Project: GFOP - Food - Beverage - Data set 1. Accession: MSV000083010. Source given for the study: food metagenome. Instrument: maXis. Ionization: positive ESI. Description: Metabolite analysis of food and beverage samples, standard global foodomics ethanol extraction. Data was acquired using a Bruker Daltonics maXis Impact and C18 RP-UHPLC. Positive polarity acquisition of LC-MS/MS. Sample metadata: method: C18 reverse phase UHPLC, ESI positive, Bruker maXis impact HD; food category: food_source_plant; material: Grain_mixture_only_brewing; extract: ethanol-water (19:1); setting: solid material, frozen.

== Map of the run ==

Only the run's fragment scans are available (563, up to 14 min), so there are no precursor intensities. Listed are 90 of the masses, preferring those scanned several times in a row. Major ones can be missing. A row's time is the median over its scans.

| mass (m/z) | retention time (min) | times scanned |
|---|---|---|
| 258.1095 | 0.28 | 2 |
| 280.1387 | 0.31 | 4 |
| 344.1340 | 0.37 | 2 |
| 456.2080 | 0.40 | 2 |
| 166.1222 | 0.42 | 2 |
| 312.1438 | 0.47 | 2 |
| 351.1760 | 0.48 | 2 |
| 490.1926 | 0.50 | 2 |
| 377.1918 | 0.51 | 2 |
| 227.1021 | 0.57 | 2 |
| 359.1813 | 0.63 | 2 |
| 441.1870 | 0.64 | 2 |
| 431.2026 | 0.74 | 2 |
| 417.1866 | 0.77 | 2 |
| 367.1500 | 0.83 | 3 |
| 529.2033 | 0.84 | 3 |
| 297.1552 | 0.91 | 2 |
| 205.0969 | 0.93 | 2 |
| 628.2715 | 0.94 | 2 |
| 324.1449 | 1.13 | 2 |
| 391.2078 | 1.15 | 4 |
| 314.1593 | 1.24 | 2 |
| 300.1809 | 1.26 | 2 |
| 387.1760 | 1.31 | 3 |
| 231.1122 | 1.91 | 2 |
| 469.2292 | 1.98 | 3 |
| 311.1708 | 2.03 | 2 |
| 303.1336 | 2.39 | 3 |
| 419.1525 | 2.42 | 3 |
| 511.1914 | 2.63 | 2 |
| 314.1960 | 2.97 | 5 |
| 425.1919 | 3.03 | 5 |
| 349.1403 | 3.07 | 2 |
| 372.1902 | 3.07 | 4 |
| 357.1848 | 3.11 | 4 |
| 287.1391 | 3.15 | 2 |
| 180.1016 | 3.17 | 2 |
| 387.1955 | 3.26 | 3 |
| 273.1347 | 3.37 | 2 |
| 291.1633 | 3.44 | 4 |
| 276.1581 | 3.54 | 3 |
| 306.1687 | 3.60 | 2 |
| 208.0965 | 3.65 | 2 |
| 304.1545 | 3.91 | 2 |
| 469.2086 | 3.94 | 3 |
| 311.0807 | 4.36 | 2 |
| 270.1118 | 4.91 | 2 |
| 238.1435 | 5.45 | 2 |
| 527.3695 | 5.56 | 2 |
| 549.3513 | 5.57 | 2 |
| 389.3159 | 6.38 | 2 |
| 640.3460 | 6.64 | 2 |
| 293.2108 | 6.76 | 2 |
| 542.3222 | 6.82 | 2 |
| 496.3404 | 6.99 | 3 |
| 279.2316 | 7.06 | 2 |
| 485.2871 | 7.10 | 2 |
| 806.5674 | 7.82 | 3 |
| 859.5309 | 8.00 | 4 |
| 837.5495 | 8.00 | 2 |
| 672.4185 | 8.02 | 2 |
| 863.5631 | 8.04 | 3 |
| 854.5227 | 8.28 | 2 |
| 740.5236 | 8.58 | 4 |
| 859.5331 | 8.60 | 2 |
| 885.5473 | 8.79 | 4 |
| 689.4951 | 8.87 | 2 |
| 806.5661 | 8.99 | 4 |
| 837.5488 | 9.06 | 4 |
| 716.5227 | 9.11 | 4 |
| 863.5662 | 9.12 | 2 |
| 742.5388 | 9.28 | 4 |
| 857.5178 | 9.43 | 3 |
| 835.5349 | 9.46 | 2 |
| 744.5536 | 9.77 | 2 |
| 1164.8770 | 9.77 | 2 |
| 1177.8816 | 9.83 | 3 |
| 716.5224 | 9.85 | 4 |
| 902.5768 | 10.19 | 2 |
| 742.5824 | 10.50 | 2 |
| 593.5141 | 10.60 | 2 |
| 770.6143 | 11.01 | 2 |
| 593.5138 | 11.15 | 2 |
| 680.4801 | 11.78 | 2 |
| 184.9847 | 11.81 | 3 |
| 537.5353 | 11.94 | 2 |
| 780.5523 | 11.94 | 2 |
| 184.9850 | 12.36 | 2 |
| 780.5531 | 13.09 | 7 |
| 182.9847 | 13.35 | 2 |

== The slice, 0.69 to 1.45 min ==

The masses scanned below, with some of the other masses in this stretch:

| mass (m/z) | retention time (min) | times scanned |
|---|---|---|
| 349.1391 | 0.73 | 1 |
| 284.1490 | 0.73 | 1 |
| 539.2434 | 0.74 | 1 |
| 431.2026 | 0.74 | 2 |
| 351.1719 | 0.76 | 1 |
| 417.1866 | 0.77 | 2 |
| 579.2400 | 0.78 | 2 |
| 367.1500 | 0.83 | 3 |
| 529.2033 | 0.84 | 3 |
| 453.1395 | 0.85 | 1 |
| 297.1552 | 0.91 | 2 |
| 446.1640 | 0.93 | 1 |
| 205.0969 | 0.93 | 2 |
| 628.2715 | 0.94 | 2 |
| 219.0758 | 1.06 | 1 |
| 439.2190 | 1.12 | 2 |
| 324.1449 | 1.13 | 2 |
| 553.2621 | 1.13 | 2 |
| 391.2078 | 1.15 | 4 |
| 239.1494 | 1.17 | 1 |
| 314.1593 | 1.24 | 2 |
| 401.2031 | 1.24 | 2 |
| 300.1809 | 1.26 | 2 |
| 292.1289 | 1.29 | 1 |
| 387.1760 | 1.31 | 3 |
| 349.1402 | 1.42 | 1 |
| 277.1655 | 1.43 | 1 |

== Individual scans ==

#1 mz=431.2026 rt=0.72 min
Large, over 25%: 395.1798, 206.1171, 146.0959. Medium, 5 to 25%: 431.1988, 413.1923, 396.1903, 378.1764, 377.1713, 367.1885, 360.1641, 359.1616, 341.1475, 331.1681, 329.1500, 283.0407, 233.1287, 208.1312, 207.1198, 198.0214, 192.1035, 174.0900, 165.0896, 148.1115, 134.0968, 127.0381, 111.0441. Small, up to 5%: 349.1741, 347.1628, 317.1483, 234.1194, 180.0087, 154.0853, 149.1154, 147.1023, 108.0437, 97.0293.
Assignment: Neutral losses: 2 H2O to 395.1798, 3 H2O to 377.1713. Fragments with one fitting formula: 148.1115 C10H14N+, 146.0959 C10H12N+, 134.0968 C9H12N+. No confident formula. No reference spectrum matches.

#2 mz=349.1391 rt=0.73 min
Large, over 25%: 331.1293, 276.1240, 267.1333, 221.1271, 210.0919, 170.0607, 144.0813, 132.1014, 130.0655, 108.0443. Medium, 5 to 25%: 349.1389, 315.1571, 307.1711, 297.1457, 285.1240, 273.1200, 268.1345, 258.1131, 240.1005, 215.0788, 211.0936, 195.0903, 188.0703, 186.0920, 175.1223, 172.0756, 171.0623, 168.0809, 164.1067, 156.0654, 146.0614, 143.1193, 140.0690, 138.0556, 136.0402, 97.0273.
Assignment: Neutral losses: H2O to 331.1293, CH2O2 + H2O to 285.1240, C8H13NO5 to 146.0614. C17H21N2O6+; most likely C17H20N2O6 as [M+H]+. No structure assigned. A better scan would help confirm this.

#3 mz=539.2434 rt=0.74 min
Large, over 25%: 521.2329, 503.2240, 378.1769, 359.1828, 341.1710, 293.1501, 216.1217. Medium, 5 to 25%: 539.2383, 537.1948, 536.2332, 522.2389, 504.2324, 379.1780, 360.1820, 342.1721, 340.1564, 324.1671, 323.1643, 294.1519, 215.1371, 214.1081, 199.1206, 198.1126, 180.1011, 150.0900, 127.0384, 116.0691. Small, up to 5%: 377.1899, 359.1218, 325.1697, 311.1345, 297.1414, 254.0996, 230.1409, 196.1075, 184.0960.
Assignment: Neutral losses: H2O to 521.2329, C12H20O10 to 215.1371. Peaks explained: 521.2329 C22H37N2O12+, 503.2240 C22H35N2O11+, 216.1217 C10H18NO4+, 150.0900 C9H12NO+. C22H39N2O13+; most likely C22H38N2O13 as [M+H]+. No structure assigned.

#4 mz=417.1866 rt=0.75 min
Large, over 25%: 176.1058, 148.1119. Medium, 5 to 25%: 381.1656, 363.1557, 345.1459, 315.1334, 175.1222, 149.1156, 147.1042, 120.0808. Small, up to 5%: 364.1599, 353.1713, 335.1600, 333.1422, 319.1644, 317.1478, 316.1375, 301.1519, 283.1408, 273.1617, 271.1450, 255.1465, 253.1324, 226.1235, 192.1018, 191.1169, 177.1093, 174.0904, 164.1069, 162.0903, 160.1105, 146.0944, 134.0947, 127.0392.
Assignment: Neutral losses: 2 H2O to 381.1656, 3 H2O to 363.1557. Candidate ion formulas, none certain: C18H29N2O9+ 0.58. The first would be C18H28N2O9 as [M+H]+. If C18H29N2O9+: fragments: 381.1656 C18H25N2O7+, 176.1058 C11H14NO+, 175.1222 C11H15N2+, 148.1119 C10H14N+. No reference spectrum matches.

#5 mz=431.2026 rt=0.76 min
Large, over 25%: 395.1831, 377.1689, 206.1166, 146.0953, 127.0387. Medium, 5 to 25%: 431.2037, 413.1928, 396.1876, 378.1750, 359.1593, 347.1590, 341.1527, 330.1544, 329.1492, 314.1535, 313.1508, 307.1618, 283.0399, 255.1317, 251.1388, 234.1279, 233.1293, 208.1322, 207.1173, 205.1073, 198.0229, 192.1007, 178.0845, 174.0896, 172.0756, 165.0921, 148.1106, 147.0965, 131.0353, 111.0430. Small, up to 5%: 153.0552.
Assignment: Neutral losses: 3 H2O to 377.1689. Best ion formula, uncertain: C19H31N2O9+. Another ion of the same compound would help confirm this.

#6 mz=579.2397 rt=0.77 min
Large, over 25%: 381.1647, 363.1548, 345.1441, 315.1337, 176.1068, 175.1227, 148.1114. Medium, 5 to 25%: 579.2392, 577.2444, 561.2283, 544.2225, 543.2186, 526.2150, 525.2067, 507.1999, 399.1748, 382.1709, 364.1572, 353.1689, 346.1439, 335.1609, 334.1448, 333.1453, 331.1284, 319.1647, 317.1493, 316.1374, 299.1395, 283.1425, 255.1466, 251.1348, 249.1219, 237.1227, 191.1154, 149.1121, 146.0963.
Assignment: Neutral losses: 2 H2O to 543.2186. Fragments with one fitting formula: 148.1114 C10H14N+, 146.0963 C10H12N+. No confident formula. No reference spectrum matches.

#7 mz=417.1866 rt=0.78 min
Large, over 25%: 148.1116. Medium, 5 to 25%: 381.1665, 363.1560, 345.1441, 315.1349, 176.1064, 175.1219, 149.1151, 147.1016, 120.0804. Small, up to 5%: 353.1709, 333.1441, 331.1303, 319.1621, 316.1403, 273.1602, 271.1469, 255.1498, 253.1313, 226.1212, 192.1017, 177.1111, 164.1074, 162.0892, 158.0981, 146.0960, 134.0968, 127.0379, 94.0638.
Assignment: Fragments with one fitting formula: 148.1116 C10H14N+, 120.0804 C8H10N+. Candidate ion formulas, none certain: C18H29N2O9+ 0.31. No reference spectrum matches.

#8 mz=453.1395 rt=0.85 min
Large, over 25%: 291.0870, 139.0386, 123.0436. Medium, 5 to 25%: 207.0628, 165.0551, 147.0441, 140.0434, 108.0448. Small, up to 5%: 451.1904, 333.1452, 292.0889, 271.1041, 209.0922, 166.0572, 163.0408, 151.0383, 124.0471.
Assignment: Neutral losses: C6H10O5 to 291.0870. Assigned product ions: 291.0870 C15H15O6+, 139.0386 C7H7O3+, 123.0436 C7H7O2+. [M+H]+ of C21H24O11; a weak lead is Catechin 7-O-glucopyranoside, OCC1OC(Oc2cc(O)c3c(c2)OC(c2ccc(O)c(O)c2)C(O)C3)C(O)C(O)C1O or something close to it.
Ranked candidates for C21H24O11 [M+H]+: Catechin 7-O-glucopyranoside, OCC1OC(Oc2cc(O)c3c(c2)OC(c2ccc(O)c(O)c2)C(O)C3)C(O)C(O)C1O, p=0.47; Catechin-5-O-glucoside, OCC1OC(Oc2cc(O)cc3c2CC(O)C(c2ccc(O)c(O)c2)O3)C(O)C(O)C1O, p=0.17; Catechin 4'-O-glucopyranoside, OCC1OC(Oc2ccc(C3Oc4cc(O)cc(O)c4CC3O)cc2O)C(O)C(O)C1O, p=0.07; Catechin 3'-glucoside, OCC1OC(Oc2cc(C3Oc4cc(O)cc(O)c4CC3O)ccc2O)C(O)C(O)C1O, p=0.05; something else, p=0.24

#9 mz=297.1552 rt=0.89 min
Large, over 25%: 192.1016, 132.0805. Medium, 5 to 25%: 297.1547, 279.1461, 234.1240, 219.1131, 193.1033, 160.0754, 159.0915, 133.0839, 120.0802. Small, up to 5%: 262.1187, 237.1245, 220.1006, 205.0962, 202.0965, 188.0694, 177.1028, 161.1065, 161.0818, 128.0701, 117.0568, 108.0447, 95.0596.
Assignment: Assigned ions: 219.1131 C12H15N2O2+, 192.1016 C11H14NO2+, 132.0805 C9H10N+. Best ion formula, uncertain: C13H21N4O4+.
Ranked candidates for C13H20N4O4 [M+H]+: COC(=O)C(CCCNC(=N)N)n1c(C=O)ccc1CO (in silico), p=0.15; something else, p=0.85

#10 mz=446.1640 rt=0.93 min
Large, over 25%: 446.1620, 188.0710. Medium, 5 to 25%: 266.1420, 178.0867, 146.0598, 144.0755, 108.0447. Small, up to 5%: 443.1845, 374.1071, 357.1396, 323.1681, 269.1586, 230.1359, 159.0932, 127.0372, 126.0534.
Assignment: C17H29NNaO11+; most likely C17H29NO11 as [M+Na]+. No structure assigned. A better scan would help confirm this.
Ranked candidates for C17H29NO11 [M+Na]+: Neolinustatin, CCC(C)(C#N)OC1OC(COC2OC(CO)C(O)C(O)C2O)C(O)C(O)C1O, p=0.26; CCC(C)(C#N)OC1OC(C(O)C2OC(CO)C(O)C(O)C2O)C(O)C(O)C1O, p=0.05; something else, p=0.69

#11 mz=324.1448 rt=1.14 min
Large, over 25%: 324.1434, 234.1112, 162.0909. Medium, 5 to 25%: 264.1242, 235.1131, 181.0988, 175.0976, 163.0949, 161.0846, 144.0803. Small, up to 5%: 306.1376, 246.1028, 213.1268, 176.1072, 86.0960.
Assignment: Neutral losses: C6H10O5 to 162.0909, C6H12O6 to 144.0803. Best ion formula, uncertain: C16H22NO6+. Another ion of the same compound would help confirm this.

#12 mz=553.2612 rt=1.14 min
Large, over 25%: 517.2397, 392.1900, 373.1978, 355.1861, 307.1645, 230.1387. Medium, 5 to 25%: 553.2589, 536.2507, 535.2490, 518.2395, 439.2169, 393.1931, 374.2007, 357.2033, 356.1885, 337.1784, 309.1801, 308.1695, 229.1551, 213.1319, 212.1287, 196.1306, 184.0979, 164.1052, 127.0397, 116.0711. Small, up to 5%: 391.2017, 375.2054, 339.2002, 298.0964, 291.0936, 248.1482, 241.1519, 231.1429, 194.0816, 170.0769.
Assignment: Neutral losses: H2O to 535.2490, 2 H2O to 517.2397, C6H12O6 to 373.1978, C12H20O10 to 229.1551. Fragments: 535.2490 C23H39N2O12+, 517.2397 C23H37N2O11+, 392.1900 C17H30NO9+, 309.1801 C16H25N2O4+, 230.1387 C11H20NO4+, 229.1551 C11H21N2O3+. Best ion formula, uncertain: C23H41N2O13+.

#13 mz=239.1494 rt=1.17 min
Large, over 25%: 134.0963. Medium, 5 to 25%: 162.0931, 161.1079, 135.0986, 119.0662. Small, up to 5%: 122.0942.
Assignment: Best ion formula, uncertain: C11H19N4O2+. A better scan would help confirm this.

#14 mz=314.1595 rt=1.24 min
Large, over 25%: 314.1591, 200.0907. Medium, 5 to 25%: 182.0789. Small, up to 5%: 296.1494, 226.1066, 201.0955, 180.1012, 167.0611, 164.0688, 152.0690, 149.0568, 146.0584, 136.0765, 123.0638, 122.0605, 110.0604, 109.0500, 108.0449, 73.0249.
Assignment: Candidate ion formulas, none certain: C15H24NO6+ 0.90. The first would be C15H23NO6 as [M+H]+. If C15H24NO6+: assigned product ions: 200.0907 C9H14NO4+, 108.0449 C6H6NO+. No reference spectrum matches.

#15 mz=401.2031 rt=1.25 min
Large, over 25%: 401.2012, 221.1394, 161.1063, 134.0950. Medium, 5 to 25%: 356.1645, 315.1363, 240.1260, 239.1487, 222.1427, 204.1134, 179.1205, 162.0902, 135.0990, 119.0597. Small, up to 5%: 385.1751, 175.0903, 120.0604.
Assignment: Neutral losses: C6H10O5 to 239.1487, C6H12O6 to 221.1394. Fragments with one fitting formula: 119.0597 C7H7N2+. No confident formula. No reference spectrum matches.

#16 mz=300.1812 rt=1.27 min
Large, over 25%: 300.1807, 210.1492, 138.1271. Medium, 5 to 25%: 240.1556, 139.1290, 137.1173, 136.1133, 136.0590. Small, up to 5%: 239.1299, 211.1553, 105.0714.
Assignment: Neutral losses: C6H10O5 to 138.1271. Fragments with one fitting formula: 138.1271 C9H16N+. Candidate ion formulas, none certain: C15H26NO5+ 0.47. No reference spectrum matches.

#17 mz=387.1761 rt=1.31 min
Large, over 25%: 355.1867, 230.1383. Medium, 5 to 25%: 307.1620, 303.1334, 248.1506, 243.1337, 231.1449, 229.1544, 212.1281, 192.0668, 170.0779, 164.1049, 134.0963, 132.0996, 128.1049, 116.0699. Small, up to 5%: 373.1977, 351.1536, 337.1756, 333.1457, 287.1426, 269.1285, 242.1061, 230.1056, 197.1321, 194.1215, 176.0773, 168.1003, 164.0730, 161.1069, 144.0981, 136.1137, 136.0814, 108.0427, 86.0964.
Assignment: Fragments with one fitting formula: 134.0963 C9H12N+, 116.0699 C5H10NO2+. No confident formula. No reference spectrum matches.

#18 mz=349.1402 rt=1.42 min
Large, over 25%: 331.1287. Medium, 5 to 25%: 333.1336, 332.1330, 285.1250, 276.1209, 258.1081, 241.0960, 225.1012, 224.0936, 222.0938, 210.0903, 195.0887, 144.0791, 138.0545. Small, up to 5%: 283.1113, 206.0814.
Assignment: Neutral losses: H2O to 331.1287. Candidate ion formulas, none certain: C17H21N2O6+ 0.62. The first would be C17H20N2O6 as [M+H]+. If C17H21N2O6+: fragment formulas: 331.1287 C17H19N2O5+, 210.0903 C14H12NO+. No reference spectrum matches.

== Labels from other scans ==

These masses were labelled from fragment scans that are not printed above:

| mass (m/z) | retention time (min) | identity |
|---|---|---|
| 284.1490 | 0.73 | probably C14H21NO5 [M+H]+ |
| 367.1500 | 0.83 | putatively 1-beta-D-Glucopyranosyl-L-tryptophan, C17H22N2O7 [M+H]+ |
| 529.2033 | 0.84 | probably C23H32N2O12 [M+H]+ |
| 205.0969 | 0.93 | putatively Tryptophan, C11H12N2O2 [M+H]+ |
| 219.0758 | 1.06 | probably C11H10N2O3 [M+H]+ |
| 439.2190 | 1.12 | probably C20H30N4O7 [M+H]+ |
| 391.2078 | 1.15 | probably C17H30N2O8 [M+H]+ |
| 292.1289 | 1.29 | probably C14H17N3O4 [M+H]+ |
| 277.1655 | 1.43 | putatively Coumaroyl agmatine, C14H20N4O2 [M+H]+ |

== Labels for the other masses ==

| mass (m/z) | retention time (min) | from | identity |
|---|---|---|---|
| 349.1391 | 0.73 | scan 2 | probably C17H20N2O6 [M+H]+ |
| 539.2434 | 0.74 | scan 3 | probably C22H38N2O13 [M+H]+ |
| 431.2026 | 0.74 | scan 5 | tentatively C19H31N2O9+ |
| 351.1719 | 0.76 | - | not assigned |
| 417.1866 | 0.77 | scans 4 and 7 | not assigned |
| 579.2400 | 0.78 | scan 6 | not assigned |
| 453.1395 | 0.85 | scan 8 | tentatively Catechin 7-O-glucopyranoside or an isomer, C21H24O11 [M+H]+ |
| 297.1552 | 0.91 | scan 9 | tentatively C13H21N4O4+ |
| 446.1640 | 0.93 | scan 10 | probably C17H29NO11 [M+Na]+ |
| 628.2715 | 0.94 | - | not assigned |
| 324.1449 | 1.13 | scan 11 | tentatively C16H22NO6+ |
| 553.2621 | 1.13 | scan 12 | tentatively C23H41N2O13+ |
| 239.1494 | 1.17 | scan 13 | tentatively C11H19N4O2+ |
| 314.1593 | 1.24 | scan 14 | not assigned |
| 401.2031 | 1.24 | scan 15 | not assigned |
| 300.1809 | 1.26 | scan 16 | not assigned |
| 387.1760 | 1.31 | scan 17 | not assigned |
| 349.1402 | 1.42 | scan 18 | not assigned |